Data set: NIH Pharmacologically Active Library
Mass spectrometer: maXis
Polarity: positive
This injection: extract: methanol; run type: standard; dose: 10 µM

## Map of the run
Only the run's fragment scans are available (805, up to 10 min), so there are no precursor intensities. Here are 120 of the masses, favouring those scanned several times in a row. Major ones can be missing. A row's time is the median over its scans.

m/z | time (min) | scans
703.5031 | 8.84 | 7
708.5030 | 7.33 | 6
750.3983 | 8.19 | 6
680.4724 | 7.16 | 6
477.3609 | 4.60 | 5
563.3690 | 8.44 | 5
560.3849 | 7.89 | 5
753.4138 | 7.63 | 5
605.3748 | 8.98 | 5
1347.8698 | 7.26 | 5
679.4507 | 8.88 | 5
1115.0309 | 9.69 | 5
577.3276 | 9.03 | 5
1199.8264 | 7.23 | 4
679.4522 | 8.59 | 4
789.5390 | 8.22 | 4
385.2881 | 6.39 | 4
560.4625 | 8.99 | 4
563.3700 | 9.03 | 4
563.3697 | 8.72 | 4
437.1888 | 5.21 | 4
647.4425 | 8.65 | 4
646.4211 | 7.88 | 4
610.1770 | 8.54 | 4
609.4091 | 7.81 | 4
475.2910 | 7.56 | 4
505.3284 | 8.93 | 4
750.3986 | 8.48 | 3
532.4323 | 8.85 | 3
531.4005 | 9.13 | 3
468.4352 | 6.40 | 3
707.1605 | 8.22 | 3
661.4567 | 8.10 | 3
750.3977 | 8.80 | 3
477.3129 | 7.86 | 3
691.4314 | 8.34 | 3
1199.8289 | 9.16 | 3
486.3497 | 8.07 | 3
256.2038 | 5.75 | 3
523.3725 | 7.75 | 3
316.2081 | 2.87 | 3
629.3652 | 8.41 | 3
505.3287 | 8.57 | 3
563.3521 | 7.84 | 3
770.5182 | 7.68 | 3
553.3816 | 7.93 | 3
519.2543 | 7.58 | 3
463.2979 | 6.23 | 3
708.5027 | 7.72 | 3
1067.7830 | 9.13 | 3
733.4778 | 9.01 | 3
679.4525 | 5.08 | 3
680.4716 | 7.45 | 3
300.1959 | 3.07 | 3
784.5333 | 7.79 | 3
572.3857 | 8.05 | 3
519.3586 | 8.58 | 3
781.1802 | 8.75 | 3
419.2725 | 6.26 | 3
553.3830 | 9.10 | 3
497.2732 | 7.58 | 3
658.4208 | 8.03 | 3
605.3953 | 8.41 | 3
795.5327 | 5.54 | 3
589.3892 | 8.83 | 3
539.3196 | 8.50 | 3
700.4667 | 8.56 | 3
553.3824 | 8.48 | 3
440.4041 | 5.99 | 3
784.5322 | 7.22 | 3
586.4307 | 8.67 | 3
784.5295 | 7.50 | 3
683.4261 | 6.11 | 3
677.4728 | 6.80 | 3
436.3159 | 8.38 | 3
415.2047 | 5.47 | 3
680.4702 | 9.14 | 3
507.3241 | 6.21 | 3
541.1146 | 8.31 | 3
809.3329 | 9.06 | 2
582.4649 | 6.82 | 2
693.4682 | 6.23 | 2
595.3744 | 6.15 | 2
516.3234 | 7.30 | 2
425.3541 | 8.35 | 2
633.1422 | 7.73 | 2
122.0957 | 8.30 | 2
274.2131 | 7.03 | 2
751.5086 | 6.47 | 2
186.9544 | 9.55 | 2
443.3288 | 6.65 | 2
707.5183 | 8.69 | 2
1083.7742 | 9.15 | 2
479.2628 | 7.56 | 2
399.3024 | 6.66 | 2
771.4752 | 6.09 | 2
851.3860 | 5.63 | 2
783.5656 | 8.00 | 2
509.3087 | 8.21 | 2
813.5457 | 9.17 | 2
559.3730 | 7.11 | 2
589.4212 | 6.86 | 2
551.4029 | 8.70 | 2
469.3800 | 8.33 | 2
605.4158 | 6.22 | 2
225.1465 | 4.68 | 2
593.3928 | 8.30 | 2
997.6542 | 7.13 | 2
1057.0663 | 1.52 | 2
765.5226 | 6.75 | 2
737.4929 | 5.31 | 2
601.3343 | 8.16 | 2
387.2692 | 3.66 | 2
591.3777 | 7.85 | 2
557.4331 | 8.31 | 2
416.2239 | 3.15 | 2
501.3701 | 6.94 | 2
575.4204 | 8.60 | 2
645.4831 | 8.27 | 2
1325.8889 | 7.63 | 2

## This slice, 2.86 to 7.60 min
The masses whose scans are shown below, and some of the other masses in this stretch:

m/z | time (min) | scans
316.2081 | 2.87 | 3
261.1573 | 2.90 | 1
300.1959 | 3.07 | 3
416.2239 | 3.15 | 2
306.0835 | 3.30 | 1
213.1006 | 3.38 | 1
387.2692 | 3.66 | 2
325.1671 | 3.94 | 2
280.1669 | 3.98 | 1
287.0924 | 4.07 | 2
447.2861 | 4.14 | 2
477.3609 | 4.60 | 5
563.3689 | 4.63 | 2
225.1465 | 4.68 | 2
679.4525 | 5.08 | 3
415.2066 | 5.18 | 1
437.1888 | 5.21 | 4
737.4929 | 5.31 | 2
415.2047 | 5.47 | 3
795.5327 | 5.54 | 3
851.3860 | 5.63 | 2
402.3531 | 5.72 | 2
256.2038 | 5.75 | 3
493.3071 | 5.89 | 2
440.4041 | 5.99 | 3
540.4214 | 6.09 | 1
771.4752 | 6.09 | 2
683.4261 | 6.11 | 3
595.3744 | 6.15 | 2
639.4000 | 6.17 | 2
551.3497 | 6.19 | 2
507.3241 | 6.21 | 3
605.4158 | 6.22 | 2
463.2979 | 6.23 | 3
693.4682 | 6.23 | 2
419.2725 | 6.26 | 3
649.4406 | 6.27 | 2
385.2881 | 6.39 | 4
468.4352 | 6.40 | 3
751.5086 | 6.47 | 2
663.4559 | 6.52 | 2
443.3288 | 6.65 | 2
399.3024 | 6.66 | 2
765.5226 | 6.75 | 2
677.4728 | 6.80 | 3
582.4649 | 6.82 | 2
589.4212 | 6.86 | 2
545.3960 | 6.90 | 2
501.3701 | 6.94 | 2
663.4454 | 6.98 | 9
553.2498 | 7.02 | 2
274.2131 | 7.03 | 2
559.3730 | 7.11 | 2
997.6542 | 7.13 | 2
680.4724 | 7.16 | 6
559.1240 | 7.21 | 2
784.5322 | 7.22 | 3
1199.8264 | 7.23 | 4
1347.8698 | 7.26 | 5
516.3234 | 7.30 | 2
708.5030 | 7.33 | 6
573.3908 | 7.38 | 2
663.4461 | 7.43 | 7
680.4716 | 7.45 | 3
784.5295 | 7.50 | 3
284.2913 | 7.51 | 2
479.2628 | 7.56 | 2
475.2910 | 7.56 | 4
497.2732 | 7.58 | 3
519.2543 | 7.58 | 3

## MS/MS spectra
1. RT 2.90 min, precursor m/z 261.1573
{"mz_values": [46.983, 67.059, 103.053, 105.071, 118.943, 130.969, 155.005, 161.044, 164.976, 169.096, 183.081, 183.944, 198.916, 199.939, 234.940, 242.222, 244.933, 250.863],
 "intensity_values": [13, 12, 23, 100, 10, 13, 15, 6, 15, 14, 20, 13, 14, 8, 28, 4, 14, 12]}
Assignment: Peaks explained: 183.081 C13H11O+, 169.096 C8H13N2O2+, 105.071 C8H9+, 103.053 C8H7+. Likely formula C15H20N2O2 ([M+H]+, ion C15H21N2O2+). (p = 0.70).
Candidates for C15H20N2O2 [M+H]+, with the chance of each:
  fenspiride, OC1=NCC2(CCN(CCc3ccccc3)CC2)O1 (0.33)
  something else (0.67)

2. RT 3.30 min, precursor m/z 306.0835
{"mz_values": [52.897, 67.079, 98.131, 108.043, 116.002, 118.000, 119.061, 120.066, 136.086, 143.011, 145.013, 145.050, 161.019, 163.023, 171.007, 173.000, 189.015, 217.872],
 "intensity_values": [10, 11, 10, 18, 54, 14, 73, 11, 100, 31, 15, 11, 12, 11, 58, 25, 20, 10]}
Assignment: [M+H]+ of C12H12ClN7O: N=C(NC(=O)c1nc(Cl)c(N)nc1N)Nc1ccccc1, or an isomer much like it. (p = 0.94). Class: Diazines.
Candidates for C12H12ClN7O [M+H]+, with the chance of each:
  N=C(NC(=O)c1nc(Cl)c(N)nc1N)Nc1ccccc1 (0.38)
  something else (0.62)

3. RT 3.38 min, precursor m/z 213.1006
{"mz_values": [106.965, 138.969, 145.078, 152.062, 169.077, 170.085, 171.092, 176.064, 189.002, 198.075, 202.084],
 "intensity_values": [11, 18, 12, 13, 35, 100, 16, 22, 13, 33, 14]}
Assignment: Likely formula C13H12N2O ([M+H]+, ion C13H13N2O+). (p = 0.96).
Candidates for C13H12N2O [M+H]+, with the chance of each:
  Harmine, COc1ccc2c(c1)[nH]c1c(C)nccc12 (0.47)
  6-Methoxyharman, COc1ccc2[nH]c3c(C)nccc3c2c1 (0.09)
  something else (0.44)

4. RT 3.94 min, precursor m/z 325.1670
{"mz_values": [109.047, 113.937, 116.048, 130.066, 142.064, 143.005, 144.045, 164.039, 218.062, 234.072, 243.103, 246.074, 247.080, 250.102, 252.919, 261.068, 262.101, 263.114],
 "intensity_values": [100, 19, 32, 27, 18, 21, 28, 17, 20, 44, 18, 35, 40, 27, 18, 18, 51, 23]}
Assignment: Assigned ions: 263.114 C17H15N2O+, 262.101 C18H13FN+, 250.102 C17H13FN+, 144.045 C9H6NO+, 116.048 C8H6N+. Ion formula probably C20H22FN2O+. Some main peaks are unassigned, so the spectrum may be mixed.

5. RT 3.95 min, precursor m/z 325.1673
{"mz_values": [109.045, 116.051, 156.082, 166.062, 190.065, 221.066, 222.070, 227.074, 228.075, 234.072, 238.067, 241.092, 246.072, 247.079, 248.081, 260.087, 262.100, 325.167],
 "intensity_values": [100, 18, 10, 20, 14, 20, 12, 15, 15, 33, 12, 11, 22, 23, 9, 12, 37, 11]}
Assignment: Assigned product ions: 262.100 C18H13FN+, 238.067 C15H9FNO+, 222.070 C15H9FN+, 109.045 C7H6F+. [M+H]+ of C20H21FN2O, probably Citalopram, CN(C)CCCC1(c2ccc(F)cc2)OCc2cc(C#N)ccc21. (p = 0.85). Class: Benzene and substituted derivatives.
Candidates for C20H21FN2O [M+H]+, with the chance of each:
  Citalopram, CN(C)CCCC1(c2ccc(F)cc2)OCc2cc(C#N)ccc21 (0.85)
  something else (0.15)

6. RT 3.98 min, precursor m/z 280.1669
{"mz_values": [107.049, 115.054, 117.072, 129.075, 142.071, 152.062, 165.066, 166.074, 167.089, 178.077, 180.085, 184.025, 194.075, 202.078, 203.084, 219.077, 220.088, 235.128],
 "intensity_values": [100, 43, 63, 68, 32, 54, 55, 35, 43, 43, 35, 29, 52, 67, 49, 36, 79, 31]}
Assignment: Tentatively Doxepin, CN(C)CCC=C1c2ccccc2COc2ccccc21 (C19H21NO, [M+H]+). Some main peaks are unassigned, so the spectrum may be mixed.

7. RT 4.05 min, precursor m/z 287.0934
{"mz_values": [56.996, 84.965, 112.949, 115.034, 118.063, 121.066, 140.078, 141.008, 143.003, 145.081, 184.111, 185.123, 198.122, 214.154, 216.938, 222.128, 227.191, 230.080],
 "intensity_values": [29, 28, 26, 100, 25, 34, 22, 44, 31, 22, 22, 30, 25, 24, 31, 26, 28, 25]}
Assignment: Ion formula probably C14H15N4OS+. Some main peaks are unassigned, so the spectrum may be mixed.

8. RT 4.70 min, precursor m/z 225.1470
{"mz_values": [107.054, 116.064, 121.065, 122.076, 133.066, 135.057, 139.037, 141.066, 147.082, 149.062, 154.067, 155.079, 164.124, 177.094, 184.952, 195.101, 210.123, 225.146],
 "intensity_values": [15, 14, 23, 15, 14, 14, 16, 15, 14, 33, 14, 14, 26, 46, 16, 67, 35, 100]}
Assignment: Ion formula probably C13H21O3+. This scan alone may not settle the call. Some main peaks are unassigned, so the spectrum may be mixed.

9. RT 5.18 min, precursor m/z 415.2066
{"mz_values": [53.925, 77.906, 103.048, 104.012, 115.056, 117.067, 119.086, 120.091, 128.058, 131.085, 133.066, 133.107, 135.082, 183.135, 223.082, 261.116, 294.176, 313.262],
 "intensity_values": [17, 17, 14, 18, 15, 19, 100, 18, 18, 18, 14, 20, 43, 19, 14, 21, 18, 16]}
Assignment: Fragments: 183.135 C9H20NaO2+, 131.085 C10H11+, 119.086 C9H11+. Ion formula probably C22H32NaO6+.

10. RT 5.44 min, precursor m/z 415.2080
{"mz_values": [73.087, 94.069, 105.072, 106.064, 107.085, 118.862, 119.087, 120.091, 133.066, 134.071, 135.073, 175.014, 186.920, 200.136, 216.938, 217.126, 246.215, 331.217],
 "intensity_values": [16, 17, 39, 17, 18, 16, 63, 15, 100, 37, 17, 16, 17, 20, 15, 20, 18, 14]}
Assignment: Ion formula probably C22H32NaO6+. This scan alone may not settle the call. Some main peaks are unassigned, so the spectrum may be mixed.

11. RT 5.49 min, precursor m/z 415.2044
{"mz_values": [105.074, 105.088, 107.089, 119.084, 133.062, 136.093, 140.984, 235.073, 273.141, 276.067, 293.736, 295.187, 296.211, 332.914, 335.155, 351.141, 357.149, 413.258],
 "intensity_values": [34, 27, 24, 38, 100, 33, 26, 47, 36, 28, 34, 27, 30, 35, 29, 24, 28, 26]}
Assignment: Ion formula probably C26H27N2O3+. This scan alone may not settle the call. Some main peaks are unassigned, so the spectrum may be mixed.

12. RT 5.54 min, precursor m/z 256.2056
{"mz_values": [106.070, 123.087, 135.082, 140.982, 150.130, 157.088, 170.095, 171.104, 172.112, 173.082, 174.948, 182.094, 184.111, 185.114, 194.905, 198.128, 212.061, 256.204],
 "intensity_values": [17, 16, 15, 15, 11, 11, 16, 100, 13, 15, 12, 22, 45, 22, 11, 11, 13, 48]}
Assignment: Assigned product ions: 184.111 C13H14N+, 170.095 C12H12N+. Ion formula probably C18H26N+.

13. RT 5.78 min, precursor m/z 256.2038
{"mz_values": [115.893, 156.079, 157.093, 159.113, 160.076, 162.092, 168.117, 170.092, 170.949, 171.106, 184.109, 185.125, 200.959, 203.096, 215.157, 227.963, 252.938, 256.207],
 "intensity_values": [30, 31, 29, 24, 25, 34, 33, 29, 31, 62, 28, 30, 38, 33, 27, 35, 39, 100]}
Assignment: Ion formula probably C18H26N+. This scan alone may not settle the call. Some main peaks are unassigned, so the spectrum may be mixed.

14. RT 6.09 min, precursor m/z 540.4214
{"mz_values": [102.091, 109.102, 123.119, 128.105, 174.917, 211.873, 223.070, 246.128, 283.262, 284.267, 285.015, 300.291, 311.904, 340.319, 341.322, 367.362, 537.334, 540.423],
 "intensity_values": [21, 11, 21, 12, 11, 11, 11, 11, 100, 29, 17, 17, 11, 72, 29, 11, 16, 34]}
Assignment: Ion formula probably C31H58NO6+. This scan alone may not settle the call. (p = 0.79)

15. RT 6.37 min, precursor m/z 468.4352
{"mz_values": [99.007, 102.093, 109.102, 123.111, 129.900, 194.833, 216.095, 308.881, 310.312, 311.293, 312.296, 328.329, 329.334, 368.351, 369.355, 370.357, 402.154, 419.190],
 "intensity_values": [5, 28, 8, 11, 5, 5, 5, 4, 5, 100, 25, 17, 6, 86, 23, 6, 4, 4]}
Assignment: Peaks explained: 368.351 C23H46NO2+, 311.293 C20H39O2+, 310.312 C20H40NO+, 109.102 C8H13+, 102.093 C5H12NO+, 99.007 C4H3O3+. Tentatively CCCCCCCCCCCCCCCCCC(=O)OCCN1C(C)(C)CC(O)CC1(C)C or a related isomer (C29H57NO3, [M+H]+). (p = 0.70) Class: Fatty Acyls.

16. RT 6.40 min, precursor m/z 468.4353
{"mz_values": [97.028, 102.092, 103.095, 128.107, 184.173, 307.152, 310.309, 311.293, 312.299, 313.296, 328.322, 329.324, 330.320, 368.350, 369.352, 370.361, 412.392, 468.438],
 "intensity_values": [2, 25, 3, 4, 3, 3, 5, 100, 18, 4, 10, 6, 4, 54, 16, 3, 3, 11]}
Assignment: Fragments: 368.350 C23H46NO2+, 311.293 C20H39O2+. [M+H]+ of C29H57NO3; probably CCCCCCCCCCCCCCCCCC(=O)OCCN1C(C)(C)CC(O)CC1(C)C or a near isomer. (p = 0.72) Class: Fatty Acyls.

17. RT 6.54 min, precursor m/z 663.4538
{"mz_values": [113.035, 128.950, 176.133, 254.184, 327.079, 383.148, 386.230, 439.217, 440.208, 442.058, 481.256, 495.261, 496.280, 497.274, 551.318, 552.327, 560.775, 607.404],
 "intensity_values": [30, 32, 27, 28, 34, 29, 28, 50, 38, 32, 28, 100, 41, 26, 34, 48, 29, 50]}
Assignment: Ion formula C42H64O4P+; adduct and structure open. This scan alone may not settle the call. Some main peaks are unassigned, so the spectrum may be mixed.

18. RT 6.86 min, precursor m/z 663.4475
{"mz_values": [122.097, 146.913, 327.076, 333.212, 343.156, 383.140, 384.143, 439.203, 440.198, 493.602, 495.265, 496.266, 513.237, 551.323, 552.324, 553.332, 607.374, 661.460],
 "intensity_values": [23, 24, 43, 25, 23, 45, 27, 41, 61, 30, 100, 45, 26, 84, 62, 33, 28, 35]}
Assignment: Fragment formulas: 551.323 C34H48O4P+, 495.265 C30H40O4P+, 439.203 C26H32O4P+, 383.140 C22H24O4P+. Ion formula probably C42H64O4P+. Some main peaks are unassigned, so the spectrum may be mixed.

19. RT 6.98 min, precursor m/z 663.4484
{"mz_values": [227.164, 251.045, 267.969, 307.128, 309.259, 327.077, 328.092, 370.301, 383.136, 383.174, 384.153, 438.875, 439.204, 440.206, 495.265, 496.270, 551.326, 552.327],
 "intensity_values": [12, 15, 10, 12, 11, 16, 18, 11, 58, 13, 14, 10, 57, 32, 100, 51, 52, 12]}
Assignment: Fragment formulas: 551.326 C34H48O4P+, 495.265 C30H40O4P+, 439.204 C26H32O4P+, 383.174 C23H28O3P+, 383.136 C22H24O4P+, 309.259 C23H33+. Tentatively Tris(2,4-di-tert-butylphenyl)phosphate, CC(C)(C)c1ccc(OP(=O)(Oc2ccc(C(C)(C)C)cc2C(C)(C)C)Oc2ccc(C(C)(C)C)cc2C(C)(C)C)c(C(C)(C)C)c1 (C42H63O4P, [M+H]+). (p = 0.51). Class: Organic phosphoric acids and derivatives.
Candidates for C42H63O4P [M+H]+, with the chance of each:
  Tris(2,4-di-tert-butylphenyl)phosphate, CC(C)(C)c1ccc(OP(=O)(Oc2ccc(C(C)(C)C)cc2C(C)(C)C)Oc2ccc(C(C)(C)C)cc2C(C)(C)C)c(C(C)(C)C)c1 (0.51)
  tris(2,6-ditert-butylphenyl) phosphate, CC(C)(C)c1cccc(C(C)(C)C)c1OP(=O)(Oc1c(C(C)(C)C)cccc1C(C)(C)C)Oc1c(C(C)(C)C)cccc1C(C)(C)C (0.05)
  something else (0.44)

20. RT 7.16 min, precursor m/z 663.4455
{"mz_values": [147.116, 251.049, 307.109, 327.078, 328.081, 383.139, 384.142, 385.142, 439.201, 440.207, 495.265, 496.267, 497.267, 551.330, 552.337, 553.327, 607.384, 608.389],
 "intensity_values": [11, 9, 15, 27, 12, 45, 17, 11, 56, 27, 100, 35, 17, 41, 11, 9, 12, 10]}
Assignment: [M+H]+ of C42H63O4P, probably Tris(2,4-di-tert-butylphenyl)phosphate, CC(C)(C)c1ccc(OP(=O)(Oc2ccc(C(C)(C)C)cc2C(C)(C)C)Oc2ccc(C(C)(C)C)cc2C(C)(C)C)c(C(C)(C)C)c1. (p = 0.80). Class: Organic phosphoric acids and derivatives.
Candidates for C42H63O4P [M+H]+, with the chance of each:
  Tris(2,4-di-tert-butylphenyl)phosphate, CC(C)(C)c1ccc(OP(=O)(Oc2ccc(C(C)(C)C)cc2C(C)(C)C)Oc2ccc(C(C)(C)C)cc2C(C)(C)C)c(C(C)(C)C)c1 (0.80)
  something else (0.20)

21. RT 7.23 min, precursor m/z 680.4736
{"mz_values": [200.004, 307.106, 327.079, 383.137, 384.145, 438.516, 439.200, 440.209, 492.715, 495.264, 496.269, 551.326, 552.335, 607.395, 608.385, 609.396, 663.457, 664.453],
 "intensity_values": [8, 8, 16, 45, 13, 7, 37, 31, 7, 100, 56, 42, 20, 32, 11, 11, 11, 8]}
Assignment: [M+NH4]+ of C42H63O4P, probably Tris(2,4-di-tert-butylphenyl)phosphate, CC(C)(C)c1ccc(OP(=O)(Oc2ccc(C(C)(C)C)cc2C(C)(C)C)Oc2ccc(C(C)(C)C)cc2C(C)(C)C)c(C(C)(C)C)c1. (p = 0.81). Class: Organic phosphoric acids and derivatives.
Candidates for C42H63O4P [M+NH4]+, with the chance of each:
  Tris(2,4-di-tert-butylphenyl)phosphate, CC(C)(C)c1ccc(OP(=O)(Oc2ccc(C(C)(C)C)cc2C(C)(C)C)Oc2ccc(C(C)(C)C)cc2C(C)(C)C)c(C(C)(C)C)c1 (0.81)
  something else (0.19)

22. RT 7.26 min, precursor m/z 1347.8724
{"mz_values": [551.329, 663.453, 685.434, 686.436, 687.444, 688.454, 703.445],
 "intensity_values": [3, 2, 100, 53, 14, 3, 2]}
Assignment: Ion formula probably C84H126NaO8P2+. Another ion of the same compound would help confirm this. Some main peaks are unassigned, so the spectrum may be mixed.

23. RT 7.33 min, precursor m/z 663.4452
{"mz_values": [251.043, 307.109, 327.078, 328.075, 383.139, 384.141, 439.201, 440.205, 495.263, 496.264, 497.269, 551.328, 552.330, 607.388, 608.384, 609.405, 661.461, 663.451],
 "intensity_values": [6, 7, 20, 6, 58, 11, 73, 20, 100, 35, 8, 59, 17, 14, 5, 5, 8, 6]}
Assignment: [M+H]+ of C42H63O4P, probably Tris(2,4-di-tert-butylphenyl)phosphate, CC(C)(C)c1ccc(OP(=O)(Oc2ccc(C(C)(C)C)cc2C(C)(C)C)Oc2ccc(C(C)(C)C)cc2C(C)(C)C)c(C(C)(C)C)c1. (p = 0.82). Class: Organic phosphoric acids and derivatives.
Candidates for C42H63O4P [M+H]+, with the chance of each:
  Tris(2,4-di-tert-butylphenyl)phosphate, CC(C)(C)c1ccc(OP(=O)(Oc2ccc(C(C)(C)C)cc2C(C)(C)C)Oc2ccc(C(C)(C)C)cc2C(C)(C)C)c(C(C)(C)C)c1 (0.82)
  something else (0.18)

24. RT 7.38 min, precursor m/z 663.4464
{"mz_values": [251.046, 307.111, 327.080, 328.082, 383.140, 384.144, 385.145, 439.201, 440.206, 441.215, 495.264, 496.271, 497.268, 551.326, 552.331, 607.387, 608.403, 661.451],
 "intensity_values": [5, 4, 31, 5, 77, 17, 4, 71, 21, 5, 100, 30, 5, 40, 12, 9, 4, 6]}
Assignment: [M+H]+ of C42H63O4P, probably Tris(2,4-di-tert-butylphenyl)phosphate, CC(C)(C)c1ccc(OP(=O)(Oc2ccc(C(C)(C)C)cc2C(C)(C)C)Oc2ccc(C(C)(C)C)cc2C(C)(C)C)c(C(C)(C)C)c1. (p = 0.81). Class: Organic phosphoric acids and derivatives.
Candidates for C42H63O4P [M+H]+, with the chance of each:
  Tris(2,4-di-tert-butylphenyl)phosphate, CC(C)(C)c1ccc(OP(=O)(Oc2ccc(C(C)(C)C)cc2C(C)(C)C)Oc2ccc(C(C)(C)C)cc2C(C)(C)C)c(C(C)(C)C)c1 (0.81)
  something else (0.19)

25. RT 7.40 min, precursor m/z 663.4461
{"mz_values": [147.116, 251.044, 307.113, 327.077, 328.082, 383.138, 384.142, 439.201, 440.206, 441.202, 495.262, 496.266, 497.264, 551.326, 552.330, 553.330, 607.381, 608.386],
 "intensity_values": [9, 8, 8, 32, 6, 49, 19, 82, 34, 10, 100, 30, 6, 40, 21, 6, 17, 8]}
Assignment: Assigned ions: 551.326 C34H48O4P+, 495.262 C30H40O4P+, 439.201 C26H32O4P+, 383.138 C22H24O4P+, 307.113 C23H15O+, 147.116 C11H15+. [M+H]+ of C42H63O4P, probably Tris(2,4-di-tert-butylphenyl)phosphate, CC(C)(C)c1ccc(OP(=O)(Oc2ccc(C(C)(C)C)cc2C(C)(C)C)Oc2ccc(C(C)(C)C)cc2C(C)(C)C)c(C(C)(C)C)c1. (p = 0.82). Class: Organic phosphoric acids and derivatives.
Candidates for C42H63O4P [M+H]+, with the chance of each:
  Tris(2,4-di-tert-butylphenyl)phosphate, CC(C)(C)c1ccc(OP(=O)(Oc2ccc(C(C)(C)C)cc2C(C)(C)C)Oc2ccc(C(C)(C)C)cc2C(C)(C)C)c(C(C)(C)C)c1 (0.82)
  something else (0.18)

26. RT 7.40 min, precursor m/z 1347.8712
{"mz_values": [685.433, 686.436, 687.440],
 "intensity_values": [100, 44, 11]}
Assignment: Ion formula probably C84H126NaO8P2+. Another ion of the same compound would help confirm this. Some main peaks are unassigned, so the spectrum may be mixed.

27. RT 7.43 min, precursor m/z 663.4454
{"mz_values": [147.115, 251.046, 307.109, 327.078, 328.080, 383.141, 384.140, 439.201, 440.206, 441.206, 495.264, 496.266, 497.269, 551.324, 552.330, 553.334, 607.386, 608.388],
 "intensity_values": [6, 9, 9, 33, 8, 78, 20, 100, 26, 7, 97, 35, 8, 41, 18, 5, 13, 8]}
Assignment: [M+H]+ of C42H63O4P, probably Tris(2,4-di-tert-butylphenyl)phosphate, CC(C)(C)c1ccc(OP(=O)(Oc2ccc(C(C)(C)C)cc2C(C)(C)C)Oc2ccc(C(C)(C)C)cc2C(C)(C)C)c(C(C)(C)C)c1. (p = 0.82). Class: Organic phosphoric acids and derivatives.
Candidates for C42H63O4P [M+H]+, with the chance of each:
  Tris(2,4-di-tert-butylphenyl)phosphate, CC(C)(C)c1ccc(OP(=O)(Oc2ccc(C(C)(C)C)cc2C(C)(C)C)Oc2ccc(C(C)(C)C)cc2C(C)(C)C)c(C(C)(C)C)c1 (0.82)
  something else (0.18)

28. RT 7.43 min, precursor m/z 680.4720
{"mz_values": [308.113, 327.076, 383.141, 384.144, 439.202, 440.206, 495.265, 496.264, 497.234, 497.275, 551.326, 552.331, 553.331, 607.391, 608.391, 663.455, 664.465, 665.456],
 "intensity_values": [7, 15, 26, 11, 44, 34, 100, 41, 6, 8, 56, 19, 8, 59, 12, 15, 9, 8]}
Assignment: Ion formula C42H67NO4P+; adduct and structure open. (p = 0.94) Class: Organic phosphoric acids and derivatives.

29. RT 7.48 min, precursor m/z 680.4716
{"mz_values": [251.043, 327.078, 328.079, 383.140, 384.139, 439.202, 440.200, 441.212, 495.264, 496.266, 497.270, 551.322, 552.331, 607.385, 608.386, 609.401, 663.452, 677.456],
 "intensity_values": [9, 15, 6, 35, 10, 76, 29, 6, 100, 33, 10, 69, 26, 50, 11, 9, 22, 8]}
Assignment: Ion formula C42H67NO4P+; adduct and structure open. (p = 0.94) Class: Organic phosphoric acids and derivatives.

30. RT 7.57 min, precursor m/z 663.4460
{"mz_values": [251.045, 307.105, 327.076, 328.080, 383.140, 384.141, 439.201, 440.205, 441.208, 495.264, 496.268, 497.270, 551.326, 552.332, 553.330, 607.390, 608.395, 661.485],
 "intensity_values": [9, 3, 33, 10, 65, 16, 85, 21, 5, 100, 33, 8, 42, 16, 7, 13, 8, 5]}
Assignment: [M+H]+ of C42H63O4P, probably Tris(2,4-di-tert-butylphenyl)phosphate, CC(C)(C)c1ccc(OP(=O)(Oc2ccc(C(C)(C)C)cc2C(C)(C)C)Oc2ccc(C(C)(C)C)cc2C(C)(C)C)c(C(C)(C)C)c1. (p = 0.82). Class: Organic phosphoric acids and derivatives.
Candidates for C42H63O4P [M+H]+, with the chance of each:
  Tris(2,4-di-tert-butylphenyl)phosphate, CC(C)(C)c1ccc(OP(=O)(Oc2ccc(C(C)(C)C)cc2C(C)(C)C)Oc2ccc(C(C)(C)C)cc2C(C)(C)C)c(C(C)(C)C)c1 (0.82)
  something else (0.18)

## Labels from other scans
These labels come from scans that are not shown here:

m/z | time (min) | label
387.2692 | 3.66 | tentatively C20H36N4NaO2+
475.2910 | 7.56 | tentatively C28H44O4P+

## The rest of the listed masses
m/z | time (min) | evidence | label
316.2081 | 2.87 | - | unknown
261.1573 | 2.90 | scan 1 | probably C15H20N2O2 [M+H]+
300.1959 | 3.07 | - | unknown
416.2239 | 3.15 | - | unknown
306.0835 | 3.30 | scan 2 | N=C(NC(=O)c1nc(Cl)c(N)nc1N)Nc1ccccc1 or an isomer, C12H12ClN7O [M+H]+
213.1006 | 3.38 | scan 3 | probably C13H12N2O [M+H]+
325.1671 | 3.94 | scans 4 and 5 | likely Citalopram, C20H21FN2O [M+H]+
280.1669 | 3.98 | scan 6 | tentatively Doxepin, C19H21NO [M+H]+ (the spectrum may be mixed)
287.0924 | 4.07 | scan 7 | tentatively C14H15N4OS+ (the spectrum may be mixed)
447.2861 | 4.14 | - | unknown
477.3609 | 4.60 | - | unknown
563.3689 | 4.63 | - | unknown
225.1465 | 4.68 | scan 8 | tentatively C13H21O3+ (the spectrum may be mixed)
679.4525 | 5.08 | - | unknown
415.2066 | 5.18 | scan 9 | tentatively C22H32NaO6+
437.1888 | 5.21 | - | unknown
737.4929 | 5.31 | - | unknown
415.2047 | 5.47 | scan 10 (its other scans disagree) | tentatively C22H32NaO6+ (the spectrum may be mixed)
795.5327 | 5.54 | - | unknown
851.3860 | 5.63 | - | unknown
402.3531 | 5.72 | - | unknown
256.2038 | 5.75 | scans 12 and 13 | tentatively C18H26N+
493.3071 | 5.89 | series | probably an ethoxylated polymer, in a series 44.026 Da apart in neutral mass
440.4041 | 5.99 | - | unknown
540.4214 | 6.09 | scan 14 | tentatively C31H58NO6+
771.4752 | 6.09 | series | probably an ethoxylated polymer, in a series 44.026 Da apart in neutral mass
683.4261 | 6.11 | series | probably an ethoxylated polymer, in a series 44.026 Da apart in neutral mass
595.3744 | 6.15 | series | probably an ethoxylated polymer, in a series 44.026 Da apart in neutral mass
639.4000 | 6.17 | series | probably an ethoxylated polymer, in a series 44.026 Da apart in neutral mass
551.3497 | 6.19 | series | probably an ethoxylated polymer, in a series 44.026 Da apart in neutral mass
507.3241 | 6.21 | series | probably an ethoxylated polymer, in a series 44.026 Da apart in neutral mass
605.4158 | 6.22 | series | probably an ethoxylated polymer, in a series 44.026 Da apart in neutral mass
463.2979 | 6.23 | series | probably an ethoxylated polymer, in a series 44.026 Da apart in neutral mass
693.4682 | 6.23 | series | probably an ethoxylated polymer, in a series 44.026 Da apart in neutral mass
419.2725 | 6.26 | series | probably an ethoxylated polymer, in a series 44.026 Da apart in neutral mass
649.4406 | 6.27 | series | probably an ethoxylated polymer, in a series 44.026 Da apart in neutral mass
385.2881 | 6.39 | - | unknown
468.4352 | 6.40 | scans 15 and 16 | likely CCCCCCCCCCCCCCCCCC(=O)OCCN1C(C)(C)CC(O)CC1(C)C or an isomer, C29H57NO3 [M+H]+, usually a lab contaminant
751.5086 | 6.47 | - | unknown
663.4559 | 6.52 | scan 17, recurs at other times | probably C42H64O4P+ (the spectrum may be mixed) (perhaps background, or a peak's tail)
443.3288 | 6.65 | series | probably an ethoxylated polymer, in a series 44.026 Da apart in neutral mass
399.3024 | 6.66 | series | probably an ethoxylated polymer, in a series 44.026 Da apart in neutral mass
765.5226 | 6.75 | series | probably an ethoxylated polymer, in a series 44.026 Da apart in neutral mass
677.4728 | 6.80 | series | probably an ethoxylated polymer, in a series 44.026 Da apart in neutral mass
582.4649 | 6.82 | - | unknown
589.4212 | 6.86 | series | probably an ethoxylated polymer, in a series 44.026 Da apart in neutral mass
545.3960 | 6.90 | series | probably an ethoxylated polymer, in a series 44.026 Da apart in neutral mass
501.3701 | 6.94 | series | probably an ethoxylated polymer, in a series 44.026 Da apart in neutral mass
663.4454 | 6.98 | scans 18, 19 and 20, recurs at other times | likely Tris(2,4-di-tert-butylphenyl)phosphate, C42H63O4P [M+H]+, usually a lab contaminant (perhaps background, or a peak's tail)
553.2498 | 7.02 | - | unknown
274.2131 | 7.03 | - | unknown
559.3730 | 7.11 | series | probably an ethoxylated polymer, in a series 44.026 Da apart in neutral mass
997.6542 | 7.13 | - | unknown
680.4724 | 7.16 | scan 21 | likely Tris(2,4-di-tert-butylphenyl)phosphate, C42H63O4P [M+NH4]+, usually a lab contaminant
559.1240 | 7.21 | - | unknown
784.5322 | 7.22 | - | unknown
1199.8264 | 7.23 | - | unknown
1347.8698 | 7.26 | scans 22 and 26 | tentatively C84H126NaO8P2+ (the spectrum may be mixed)
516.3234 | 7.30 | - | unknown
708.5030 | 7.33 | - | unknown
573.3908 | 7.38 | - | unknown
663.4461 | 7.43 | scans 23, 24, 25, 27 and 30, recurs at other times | likely Tris(2,4-di-tert-butylphenyl)phosphate, C42H63O4P [M+H]+, usually a lab contaminant (perhaps background, or a peak's tail)
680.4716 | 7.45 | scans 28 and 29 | C42H67NO4P+
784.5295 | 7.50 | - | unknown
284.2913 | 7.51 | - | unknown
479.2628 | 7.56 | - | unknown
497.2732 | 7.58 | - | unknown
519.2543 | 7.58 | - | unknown